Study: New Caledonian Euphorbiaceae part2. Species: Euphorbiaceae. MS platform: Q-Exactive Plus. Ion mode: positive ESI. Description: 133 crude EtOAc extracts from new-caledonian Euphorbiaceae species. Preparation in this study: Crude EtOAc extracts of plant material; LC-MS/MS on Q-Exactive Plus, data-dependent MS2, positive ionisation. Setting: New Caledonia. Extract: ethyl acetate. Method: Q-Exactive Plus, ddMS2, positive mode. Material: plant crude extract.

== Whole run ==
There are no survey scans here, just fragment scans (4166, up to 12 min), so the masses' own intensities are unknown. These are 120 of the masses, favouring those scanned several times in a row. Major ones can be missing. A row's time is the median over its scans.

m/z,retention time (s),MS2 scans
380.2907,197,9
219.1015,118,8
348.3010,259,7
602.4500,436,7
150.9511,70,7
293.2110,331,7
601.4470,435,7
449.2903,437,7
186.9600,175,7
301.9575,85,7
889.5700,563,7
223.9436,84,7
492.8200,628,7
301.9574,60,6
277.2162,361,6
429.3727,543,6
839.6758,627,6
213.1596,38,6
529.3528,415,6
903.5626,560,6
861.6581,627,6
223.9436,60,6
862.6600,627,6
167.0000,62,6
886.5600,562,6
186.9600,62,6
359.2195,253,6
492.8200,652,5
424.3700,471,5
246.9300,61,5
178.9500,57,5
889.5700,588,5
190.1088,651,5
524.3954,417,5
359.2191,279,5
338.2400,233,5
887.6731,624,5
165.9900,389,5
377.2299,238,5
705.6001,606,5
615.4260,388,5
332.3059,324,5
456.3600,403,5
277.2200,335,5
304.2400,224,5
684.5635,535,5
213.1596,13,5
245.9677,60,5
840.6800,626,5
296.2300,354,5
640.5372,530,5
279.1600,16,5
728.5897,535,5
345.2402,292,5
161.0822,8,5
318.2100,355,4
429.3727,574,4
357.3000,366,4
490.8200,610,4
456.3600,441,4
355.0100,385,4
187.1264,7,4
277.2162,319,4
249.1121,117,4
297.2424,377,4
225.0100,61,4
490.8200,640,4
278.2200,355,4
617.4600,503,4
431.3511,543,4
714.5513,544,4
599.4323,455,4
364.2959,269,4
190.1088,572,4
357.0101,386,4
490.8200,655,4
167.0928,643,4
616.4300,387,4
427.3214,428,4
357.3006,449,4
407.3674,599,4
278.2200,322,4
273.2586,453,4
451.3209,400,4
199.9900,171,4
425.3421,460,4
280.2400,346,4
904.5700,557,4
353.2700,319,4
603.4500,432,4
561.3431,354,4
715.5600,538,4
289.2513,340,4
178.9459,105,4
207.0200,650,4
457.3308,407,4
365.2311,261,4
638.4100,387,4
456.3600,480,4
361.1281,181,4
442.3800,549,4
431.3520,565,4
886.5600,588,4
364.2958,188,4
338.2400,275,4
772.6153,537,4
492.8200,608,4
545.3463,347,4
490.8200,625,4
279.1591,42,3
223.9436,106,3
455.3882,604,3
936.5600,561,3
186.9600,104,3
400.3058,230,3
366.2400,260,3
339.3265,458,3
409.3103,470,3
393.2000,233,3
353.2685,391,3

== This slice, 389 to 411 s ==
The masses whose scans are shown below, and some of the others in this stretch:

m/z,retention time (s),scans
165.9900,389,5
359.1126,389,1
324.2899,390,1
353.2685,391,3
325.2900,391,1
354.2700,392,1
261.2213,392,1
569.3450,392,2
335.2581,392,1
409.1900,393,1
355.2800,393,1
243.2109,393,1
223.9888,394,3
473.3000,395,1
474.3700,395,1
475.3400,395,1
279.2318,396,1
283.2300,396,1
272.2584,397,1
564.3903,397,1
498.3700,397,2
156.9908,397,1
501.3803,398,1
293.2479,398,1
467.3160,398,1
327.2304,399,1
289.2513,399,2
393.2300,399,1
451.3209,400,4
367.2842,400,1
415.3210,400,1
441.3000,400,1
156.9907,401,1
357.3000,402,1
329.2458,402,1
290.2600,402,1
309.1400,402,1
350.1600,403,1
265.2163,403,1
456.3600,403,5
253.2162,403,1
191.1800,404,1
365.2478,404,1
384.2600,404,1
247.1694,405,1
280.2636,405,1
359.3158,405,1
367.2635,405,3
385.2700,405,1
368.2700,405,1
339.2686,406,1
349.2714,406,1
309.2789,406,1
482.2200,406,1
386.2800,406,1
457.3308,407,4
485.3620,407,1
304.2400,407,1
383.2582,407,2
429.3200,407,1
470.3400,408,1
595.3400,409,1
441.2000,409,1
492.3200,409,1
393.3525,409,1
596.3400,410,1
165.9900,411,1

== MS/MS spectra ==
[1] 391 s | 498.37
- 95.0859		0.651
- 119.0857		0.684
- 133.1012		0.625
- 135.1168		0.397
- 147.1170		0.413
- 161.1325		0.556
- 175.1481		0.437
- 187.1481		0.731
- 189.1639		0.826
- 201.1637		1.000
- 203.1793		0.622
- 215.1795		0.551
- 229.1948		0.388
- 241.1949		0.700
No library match. Formula: undetermined. By mass alone: 161.1325 C12H17+, 147.1170 C11H15+, 119.0857 C9H11+, 95.0859 C7H11+.

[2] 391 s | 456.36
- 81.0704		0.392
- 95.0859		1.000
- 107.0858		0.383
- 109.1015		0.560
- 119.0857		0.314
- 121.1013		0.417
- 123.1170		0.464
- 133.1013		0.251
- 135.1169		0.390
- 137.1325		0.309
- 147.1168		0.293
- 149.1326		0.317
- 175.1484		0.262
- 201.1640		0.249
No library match. Formula: undetermined. By mass alone: 149.1326 C11H17+, 147.1168 C11H15+, 137.1325 C10H17+, 119.0857 C9H11+, 109.1015 C8H13+, 107.0858 C8H11+, 95.0859 C7H11+, 81.0704 C6H9+.

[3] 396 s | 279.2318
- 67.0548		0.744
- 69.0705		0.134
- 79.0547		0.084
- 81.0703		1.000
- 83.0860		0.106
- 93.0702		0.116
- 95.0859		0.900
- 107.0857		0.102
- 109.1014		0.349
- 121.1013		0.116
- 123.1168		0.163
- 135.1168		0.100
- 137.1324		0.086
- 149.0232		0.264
Lipid FA 18:2;O (C18H32O3, [M+H-H2O]+), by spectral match. Only the carbons, unsaturation and extra oxygens of the chain are known. (fatty acid).
Peak assignments:
- m/z 67.0548 C5H7+
- m/z 69.0705 C5H9+
- m/z 79.0547 C6H7+
- m/z 81.0703 C6H9+
- m/z 83.0860 C6H11+
- m/z 93.0702 C7H9+
- m/z 95.0859 C7H11+
- m/z 107.0857 C8H11+
- m/z 109.1014 C8H13+
- m/z 137.1324 C10H17+

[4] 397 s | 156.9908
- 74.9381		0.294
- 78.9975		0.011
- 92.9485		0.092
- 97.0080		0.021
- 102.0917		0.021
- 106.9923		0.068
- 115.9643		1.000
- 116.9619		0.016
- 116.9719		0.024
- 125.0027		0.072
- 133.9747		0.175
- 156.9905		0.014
Reads as inorganic or metal-containing ion.

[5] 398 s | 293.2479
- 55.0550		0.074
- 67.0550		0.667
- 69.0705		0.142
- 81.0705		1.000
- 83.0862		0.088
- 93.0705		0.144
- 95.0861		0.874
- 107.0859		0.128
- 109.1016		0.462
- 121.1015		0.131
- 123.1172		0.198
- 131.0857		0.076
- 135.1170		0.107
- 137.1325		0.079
FA 18:3 methyl ester, C19H32O2, [M+H]+ (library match). Class: fatty acid ester.
Peak assignments:
- m/z 55.0550 C4H7+
- m/z 67.0550 C5H7+
- m/z 69.0705 C5H9+
- m/z 81.0705 C6H9+
- m/z 83.0862 C6H11+
- m/z 93.0705 C7H9+
- m/z 95.0861 C7H11+
- m/z 107.0859 C8H11+
- m/z 109.1016 C8H13+
- m/z 131.0857 C10H11+
- m/z 137.1325 C10H17+

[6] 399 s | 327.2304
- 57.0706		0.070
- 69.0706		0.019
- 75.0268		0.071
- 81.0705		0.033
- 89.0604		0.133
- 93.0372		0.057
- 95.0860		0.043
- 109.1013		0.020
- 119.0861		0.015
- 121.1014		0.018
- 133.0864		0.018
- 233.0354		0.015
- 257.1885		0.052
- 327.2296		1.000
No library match. Formula: undetermined. By mass alone: 119.0861 C9H11+, 109.1013 C8H13+, 95.0860 C7H11+, 89.0604 C4H9O2+, 81.0705 C6H9+. Commonly read as 89.0604 (polyethylene glycol unit), though other structures fit.

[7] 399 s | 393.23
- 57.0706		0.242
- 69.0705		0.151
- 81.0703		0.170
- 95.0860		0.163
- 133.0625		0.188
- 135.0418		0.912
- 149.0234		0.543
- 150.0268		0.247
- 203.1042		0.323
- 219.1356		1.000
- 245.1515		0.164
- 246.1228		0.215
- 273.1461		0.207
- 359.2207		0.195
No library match. Formula: undetermined. By mass alone: 95.0860 C7H11+, 81.0703 C6H9+, 69.0705 C5H9+.

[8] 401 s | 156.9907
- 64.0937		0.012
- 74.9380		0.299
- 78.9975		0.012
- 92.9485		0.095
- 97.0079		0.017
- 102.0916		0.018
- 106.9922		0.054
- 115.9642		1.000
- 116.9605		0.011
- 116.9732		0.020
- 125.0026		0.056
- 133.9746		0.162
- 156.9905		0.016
Reads as inorganic or metal-containing ion.

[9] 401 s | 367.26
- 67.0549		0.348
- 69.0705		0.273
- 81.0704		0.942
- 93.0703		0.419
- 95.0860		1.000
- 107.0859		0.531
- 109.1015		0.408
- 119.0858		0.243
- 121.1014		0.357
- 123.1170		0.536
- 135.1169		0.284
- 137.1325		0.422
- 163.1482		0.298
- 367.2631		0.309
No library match. Formula: undetermined. By mass alone: 163.1482 C12H19+, 137.1325 C10H17+, 119.0858 C9H11+, 109.1015 C8H13+, 107.0859 C8H11+, 95.0860 C7H11+, 93.0703 C7H9+, 81.0704 C6H9+, 69.0705 C5H9+, 67.0549 C5H7+.

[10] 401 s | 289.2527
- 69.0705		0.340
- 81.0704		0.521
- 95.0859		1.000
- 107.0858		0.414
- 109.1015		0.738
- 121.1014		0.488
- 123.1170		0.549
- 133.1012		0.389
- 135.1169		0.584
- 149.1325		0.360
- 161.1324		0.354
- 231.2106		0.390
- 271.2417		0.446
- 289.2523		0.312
Lipid FA 20:3 (C20H34O2, [M+H-H2O]+), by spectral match. The chain is known only by its carbons and double bonds. Compound class: fatty acid.
Peak assignments:
- m/z 69.0705 C5H9+
- m/z 81.0704 C6H9+
- m/z 95.0859 C7H11+
- m/z 107.0858 C8H11+
- m/z 109.1015 C8H13+
- m/z 149.1325 C11H17+
- m/z 161.1324 C12H17+
- m/z 271.2417 C20H31+
- m/z 289.2523 precursor

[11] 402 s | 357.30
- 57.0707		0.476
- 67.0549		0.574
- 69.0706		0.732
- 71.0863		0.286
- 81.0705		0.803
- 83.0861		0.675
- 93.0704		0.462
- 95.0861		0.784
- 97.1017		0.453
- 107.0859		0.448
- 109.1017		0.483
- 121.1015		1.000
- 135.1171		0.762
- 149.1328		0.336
[M+H]+ of MG 18:1, C21H40O4; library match, given at the level the spectrum supports. The chain is known only by its carbons and double bonds. Belongs to monoacylglycerol.
Peak assignments:
- m/z 57.0707 C4H9+
- m/z 67.0549 C5H7+
- m/z 69.0706 C5H9+
- m/z 71.0863 C5H11+
- m/z 81.0705 C6H9+
- m/z 83.0861 C6H11+
- m/z 93.0704 C7H9+
- m/z 95.0861 C7H11+
- m/z 97.1017 C7H13+
- m/z 107.0859 C8H11+
- m/z 109.1017 C8H13+
- m/z 149.1328 C11H17+

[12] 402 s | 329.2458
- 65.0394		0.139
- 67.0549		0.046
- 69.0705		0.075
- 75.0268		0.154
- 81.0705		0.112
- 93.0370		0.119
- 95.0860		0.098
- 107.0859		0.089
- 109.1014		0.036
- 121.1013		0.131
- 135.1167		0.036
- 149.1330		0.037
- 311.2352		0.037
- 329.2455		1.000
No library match. Formula: undetermined. By mass alone: 149.1330 C11H17+, 109.1014 C8H13+, 107.0859 C8H11+, 95.0860 C7H11+, 81.0705 C6H9+, 69.0705 C5H9+.

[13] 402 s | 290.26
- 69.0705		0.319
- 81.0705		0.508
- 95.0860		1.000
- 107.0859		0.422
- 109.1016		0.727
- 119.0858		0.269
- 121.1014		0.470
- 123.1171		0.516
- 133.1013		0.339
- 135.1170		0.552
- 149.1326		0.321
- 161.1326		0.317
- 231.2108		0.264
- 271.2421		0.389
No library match. Formula: undetermined. By mass alone: 161.1326 C12H17+, 149.1326 C11H17+, 119.0858 C9H11+, 109.1016 C8H13+, 107.0859 C8H11+, 95.0860 C7H11+, 81.0705 C6H9+, 69.0705 C5H9+.

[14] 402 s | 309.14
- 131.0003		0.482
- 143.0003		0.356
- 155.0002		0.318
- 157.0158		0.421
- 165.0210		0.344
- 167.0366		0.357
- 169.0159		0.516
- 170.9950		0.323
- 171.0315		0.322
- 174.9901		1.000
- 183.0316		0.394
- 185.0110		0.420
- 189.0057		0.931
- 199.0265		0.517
Probably not a sample metabolite as such: nickel adduct ion, NiC13H31O2S+.

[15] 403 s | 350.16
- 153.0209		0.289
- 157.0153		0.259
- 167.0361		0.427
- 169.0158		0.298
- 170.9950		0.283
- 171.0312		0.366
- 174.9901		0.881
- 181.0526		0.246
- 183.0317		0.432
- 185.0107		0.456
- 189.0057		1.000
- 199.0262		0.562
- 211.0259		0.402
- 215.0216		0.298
Probably not a sample metabolite as such: nickel adduct ion, NiC15H32O5+.

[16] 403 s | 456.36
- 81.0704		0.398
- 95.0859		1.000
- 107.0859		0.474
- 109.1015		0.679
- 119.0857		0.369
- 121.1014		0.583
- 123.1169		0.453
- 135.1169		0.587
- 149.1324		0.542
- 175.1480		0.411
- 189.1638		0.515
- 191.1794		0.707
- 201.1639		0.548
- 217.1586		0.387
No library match. Formula: undetermined. By mass alone: 149.1324 C11H17+, 119.0857 C9H11+, 109.1015 C8H13+, 107.0859 C8H11+, 95.0859 C7H11+, 81.0704 C6H9+.

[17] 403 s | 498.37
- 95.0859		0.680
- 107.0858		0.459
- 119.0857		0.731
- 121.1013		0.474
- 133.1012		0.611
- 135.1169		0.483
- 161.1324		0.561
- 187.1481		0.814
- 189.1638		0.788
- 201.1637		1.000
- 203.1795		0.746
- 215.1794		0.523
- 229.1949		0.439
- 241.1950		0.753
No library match. Formula: undetermined. By mass alone: 161.1324 C12H17+, 119.0857 C9H11+, 107.0858 C8H11+, 95.0859 C7H11+.

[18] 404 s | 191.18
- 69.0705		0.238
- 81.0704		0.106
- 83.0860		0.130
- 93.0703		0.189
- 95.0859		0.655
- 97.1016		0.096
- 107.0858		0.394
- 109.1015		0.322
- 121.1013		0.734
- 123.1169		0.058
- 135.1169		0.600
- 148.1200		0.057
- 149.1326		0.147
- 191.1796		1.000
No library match. Formula: undetermined. By mass alone: 149.1326 C11H17+, 109.1015 C8H13+, 107.0858 C8H11+, 97.1016 C7H13+, 95.0859 C7H11+, 93.0703 C7H9+, 83.0860 C6H11+, 81.0704 C6H9+, 69.0705 C5H9+.

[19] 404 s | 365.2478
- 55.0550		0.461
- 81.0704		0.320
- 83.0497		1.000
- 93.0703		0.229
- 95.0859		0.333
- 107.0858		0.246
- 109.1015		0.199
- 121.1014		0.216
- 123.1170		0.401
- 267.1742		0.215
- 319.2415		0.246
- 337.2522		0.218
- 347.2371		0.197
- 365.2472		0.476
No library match. Formula: undetermined. By mass alone: 109.1015 C8H13+, 107.0858 C8H11+, 95.0859 C7H11+, 93.0703 C7H9+, 83.0497 C5H7O+, 81.0704 C6H9+.

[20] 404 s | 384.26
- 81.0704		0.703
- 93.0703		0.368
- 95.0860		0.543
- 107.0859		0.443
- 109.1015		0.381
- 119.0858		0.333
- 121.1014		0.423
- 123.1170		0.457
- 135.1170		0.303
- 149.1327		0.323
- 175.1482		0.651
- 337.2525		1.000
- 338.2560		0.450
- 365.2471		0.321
Best ion formula, uncertain: C25H35O3+. The selected precursor is its M+1 isotope peak.

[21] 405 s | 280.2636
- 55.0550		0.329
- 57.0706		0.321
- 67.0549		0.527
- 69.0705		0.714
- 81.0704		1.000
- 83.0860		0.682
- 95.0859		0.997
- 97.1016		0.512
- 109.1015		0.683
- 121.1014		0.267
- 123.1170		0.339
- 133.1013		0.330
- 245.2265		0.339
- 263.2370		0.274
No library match. Formula: undetermined. By mass alone: 109.1015 C8H13+, 97.1016 C7H13+, 95.0859 C7H11+, 83.0860 C6H11+, 81.0704 C6H9+, 69.0705 C5H9+, 67.0549 C5H7+.

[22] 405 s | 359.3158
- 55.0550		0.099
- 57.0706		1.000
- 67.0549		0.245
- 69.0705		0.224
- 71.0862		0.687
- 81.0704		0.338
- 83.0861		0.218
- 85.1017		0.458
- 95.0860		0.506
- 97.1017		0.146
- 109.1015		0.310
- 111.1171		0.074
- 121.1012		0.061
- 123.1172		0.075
[M+H]+ of MG 18:0, C21H42O4; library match, given at the level the spectrum supports. Branching and the place of the chain on the backbone are not determined. Class: monoacylglycerol.
Peak assignments:
- m/z 55.0550 C4H7+
- m/z 57.0706 C4H9+
- m/z 67.0549 C5H7+
- m/z 69.0705 C5H9+
- m/z 71.0862 C5H11+
- m/z 81.0704 C6H9+
- m/z 83.0861 C6H11+
- m/z 85.1017 C6H13+
- m/z 95.0860 C7H11+
- m/z 97.1017 C7H13+
- m/z 109.1015 C8H13+
- m/z 111.1171 C8H15+

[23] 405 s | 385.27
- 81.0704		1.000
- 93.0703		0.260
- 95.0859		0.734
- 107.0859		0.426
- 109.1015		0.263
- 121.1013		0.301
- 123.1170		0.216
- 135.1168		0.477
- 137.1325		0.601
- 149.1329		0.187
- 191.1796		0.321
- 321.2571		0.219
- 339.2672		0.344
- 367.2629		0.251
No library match. Formula: undetermined. By mass alone: 149.1329 C11H17+, 137.1325 C10H17+, 109.1015 C8H13+, 107.0859 C8H11+, 95.0859 C7H11+, 93.0703 C7H9+, 81.0704 C6H9+.

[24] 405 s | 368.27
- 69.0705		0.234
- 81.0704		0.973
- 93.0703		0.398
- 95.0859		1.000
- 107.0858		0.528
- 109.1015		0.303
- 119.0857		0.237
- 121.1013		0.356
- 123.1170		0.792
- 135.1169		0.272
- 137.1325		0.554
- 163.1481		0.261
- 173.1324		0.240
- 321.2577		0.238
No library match. Formula: undetermined. By mass alone: 173.1324 C13H17+, 163.1481 C12H19+, 137.1325 C10H17+, 119.0857 C9H11+, 109.1015 C8H13+, 107.0858 C8H11+, 95.0859 C7H11+, 93.0703 C7H9+, 81.0704 C6H9+, 69.0705 C5H9+.

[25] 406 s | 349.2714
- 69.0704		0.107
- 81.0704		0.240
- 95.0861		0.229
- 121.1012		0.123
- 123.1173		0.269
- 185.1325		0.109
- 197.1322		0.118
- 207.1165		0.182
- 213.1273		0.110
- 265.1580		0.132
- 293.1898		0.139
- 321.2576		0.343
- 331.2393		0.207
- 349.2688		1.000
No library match. Formula: undetermined. By mass alone: 95.0861 C7H11+, 81.0704 C6H9+, 69.0704 C5H9+.

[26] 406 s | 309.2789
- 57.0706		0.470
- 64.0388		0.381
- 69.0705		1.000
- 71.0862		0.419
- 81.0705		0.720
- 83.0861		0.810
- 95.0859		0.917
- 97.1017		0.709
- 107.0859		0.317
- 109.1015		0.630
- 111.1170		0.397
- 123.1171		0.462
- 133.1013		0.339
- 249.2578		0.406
Level 4: C20H36O2 | [M+H]+.
Peak assignments:
- m/z 57.0706 C4H9+
- m/z 69.0705 C5H9+
- m/z 71.0862 C5H11+
- m/z 81.0705 C6H9+
- m/z 83.0861 C6H11+
- m/z 95.0859 C7H11+
- m/z 97.1017 C7H13+
- m/z 107.0859 C8H11+
- m/z 109.1015 C8H13+
- m/z 111.1170 C8H15+
- m/z 249.2578 C18H33+

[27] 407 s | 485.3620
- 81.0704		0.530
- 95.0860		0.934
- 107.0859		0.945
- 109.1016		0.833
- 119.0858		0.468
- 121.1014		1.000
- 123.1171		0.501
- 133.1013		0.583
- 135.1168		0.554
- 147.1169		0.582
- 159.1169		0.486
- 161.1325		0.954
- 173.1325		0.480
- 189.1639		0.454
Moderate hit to Methyl glycyrrhetinate, COC(=O)C1(C)CCC2(C)CCC3(C)C(=CC(=O)C4C5(C)CCC(O)C(C)(C)C5CCC43C)C2C1; C31H48O4 as [M+H]+. The formula is firmer than the structure. Alternative with the same formula: COC(=O)C1(C)CCC2(C)CCC3(C)C(=C2C1)CC(=O)C1C2(C)CCC(O)C(C)(C)C2CCC13C. Compound class: Lipids and lipid-like molecules > Prenol lipids.
Peak assignments:
- m/z 81.0704 C6H9+
- m/z 95.0860 C7H11+
- m/z 107.0859 C8H11+
- m/z 109.1016 C8H13+
- m/z 119.0858 C9H11+
- m/z 147.1169 C11H15+
- m/z 159.1169 C12H15+
- m/z 161.1325 C12H17+
- m/z 173.1325 C13H17+
- m/z 189.1639 C14H21+

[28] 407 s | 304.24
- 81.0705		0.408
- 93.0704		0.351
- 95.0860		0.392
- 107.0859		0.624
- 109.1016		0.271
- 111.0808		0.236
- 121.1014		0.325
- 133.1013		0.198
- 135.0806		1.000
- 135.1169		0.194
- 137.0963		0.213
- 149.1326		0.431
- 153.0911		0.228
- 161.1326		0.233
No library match. Formula: undetermined. By mass alone: 161.1326 C12H17+, 149.1326 C11H17+, 137.0963 C9H13O+, 135.0806 C9H11O+, 111.0808 C7H11O+, 109.1016 C8H13+, 107.0859 C8H11+, 95.0860 C7H11+, 93.0704 C7H9+, 81.0705 C6H9+.

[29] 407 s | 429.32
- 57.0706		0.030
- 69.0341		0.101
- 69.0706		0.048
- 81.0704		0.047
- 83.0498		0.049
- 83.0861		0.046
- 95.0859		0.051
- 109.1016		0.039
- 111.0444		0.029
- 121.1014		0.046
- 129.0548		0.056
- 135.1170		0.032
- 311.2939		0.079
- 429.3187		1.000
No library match. Formula: undetermined. By mass alone: 129.0548 C6H9O3+, 111.0444 C6H7O2+, 109.1016 C8H13+, 95.0859 C7H11+, 83.0861 C6H11+, 83.0498 C5H7O+, 81.0704 C6H9+, 69.0341 C4H5O+.

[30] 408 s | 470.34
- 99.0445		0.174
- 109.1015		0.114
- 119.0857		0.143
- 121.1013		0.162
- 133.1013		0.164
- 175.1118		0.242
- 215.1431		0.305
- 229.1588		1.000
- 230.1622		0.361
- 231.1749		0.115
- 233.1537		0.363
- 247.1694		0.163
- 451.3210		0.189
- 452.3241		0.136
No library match. Formula: undetermined. By mass alone: 119.0857 C9H11+, 109.1015 C8H13+, 99.0445 C5H7O2+.

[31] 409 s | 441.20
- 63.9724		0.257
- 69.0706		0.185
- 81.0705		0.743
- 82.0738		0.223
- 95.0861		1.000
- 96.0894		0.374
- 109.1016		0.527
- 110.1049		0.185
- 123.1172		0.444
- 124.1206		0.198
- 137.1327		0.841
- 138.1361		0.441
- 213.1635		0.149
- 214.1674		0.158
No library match. Formula: undetermined. By mass alone: 137.1327 C10H17+, 109.1016 C8H13+, 95.0861 C7H11+, 81.0705 C6H9+.

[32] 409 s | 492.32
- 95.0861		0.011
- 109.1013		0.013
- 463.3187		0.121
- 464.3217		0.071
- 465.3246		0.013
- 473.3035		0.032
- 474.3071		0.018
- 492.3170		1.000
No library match. Formula: undetermined. By mass alone: 109.1013 C8H13+, 95.0861 C7H11+.

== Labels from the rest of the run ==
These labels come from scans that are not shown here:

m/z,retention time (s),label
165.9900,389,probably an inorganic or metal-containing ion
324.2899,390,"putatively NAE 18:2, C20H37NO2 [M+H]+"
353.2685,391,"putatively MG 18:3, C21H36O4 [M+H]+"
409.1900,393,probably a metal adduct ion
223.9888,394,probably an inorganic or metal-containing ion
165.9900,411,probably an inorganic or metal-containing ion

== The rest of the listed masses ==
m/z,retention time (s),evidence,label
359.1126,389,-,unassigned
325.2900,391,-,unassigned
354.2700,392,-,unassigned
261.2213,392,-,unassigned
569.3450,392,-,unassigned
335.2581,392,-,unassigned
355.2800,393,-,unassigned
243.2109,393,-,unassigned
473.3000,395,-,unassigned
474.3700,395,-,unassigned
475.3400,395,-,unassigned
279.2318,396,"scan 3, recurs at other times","putatively FA 18:2;O, C18H32O3 [M+H-H2O]+ (perhaps background, or a peak's tail)"
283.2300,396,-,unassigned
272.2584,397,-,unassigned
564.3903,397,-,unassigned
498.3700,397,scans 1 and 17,unassigned
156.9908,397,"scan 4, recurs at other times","probably an inorganic or metal-containing ion (perhaps background, or a peak's tail)"
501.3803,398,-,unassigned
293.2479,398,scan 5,"putatively FA 18:3 methyl ester, C19H32O2 [M+H]+"
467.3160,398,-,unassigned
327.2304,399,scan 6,unassigned
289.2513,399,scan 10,"putatively FA 20:3, C20H34O2 [M+H-H2O]+"
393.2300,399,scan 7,unassigned
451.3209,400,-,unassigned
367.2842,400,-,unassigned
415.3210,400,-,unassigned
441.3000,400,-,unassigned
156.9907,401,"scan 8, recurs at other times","probably an inorganic or metal-containing ion (perhaps background, or a peak's tail)"
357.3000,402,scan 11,"putatively MG 18:1, C21H40O4 [M+H]+"
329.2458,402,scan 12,unassigned
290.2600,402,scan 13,unassigned
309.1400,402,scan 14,probably a nickel adduct ion
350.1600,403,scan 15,probably a nickel adduct ion
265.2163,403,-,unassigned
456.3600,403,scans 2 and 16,unassigned
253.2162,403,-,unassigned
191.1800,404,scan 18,unassigned
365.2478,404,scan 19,unassigned
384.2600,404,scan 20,perhaps an isotope peak of C25H35O3+
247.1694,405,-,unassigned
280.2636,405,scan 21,unassigned
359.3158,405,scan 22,"putatively MG 18:0, C21H42O4 [M+H]+"
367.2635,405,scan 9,unassigned
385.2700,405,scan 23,unassigned
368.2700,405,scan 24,unassigned
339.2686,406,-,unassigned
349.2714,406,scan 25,unassigned
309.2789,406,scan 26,probably C20H36O2 [M+H]+
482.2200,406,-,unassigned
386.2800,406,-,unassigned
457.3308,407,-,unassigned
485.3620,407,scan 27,"tentatively Methyl glycyrrhetinate or an isomer, C31H48O4 [M+H]+"
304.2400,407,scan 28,unassigned
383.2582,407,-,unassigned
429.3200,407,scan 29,unassigned
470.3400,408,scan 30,unassigned
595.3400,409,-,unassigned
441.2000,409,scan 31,unassigned
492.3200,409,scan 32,unassigned
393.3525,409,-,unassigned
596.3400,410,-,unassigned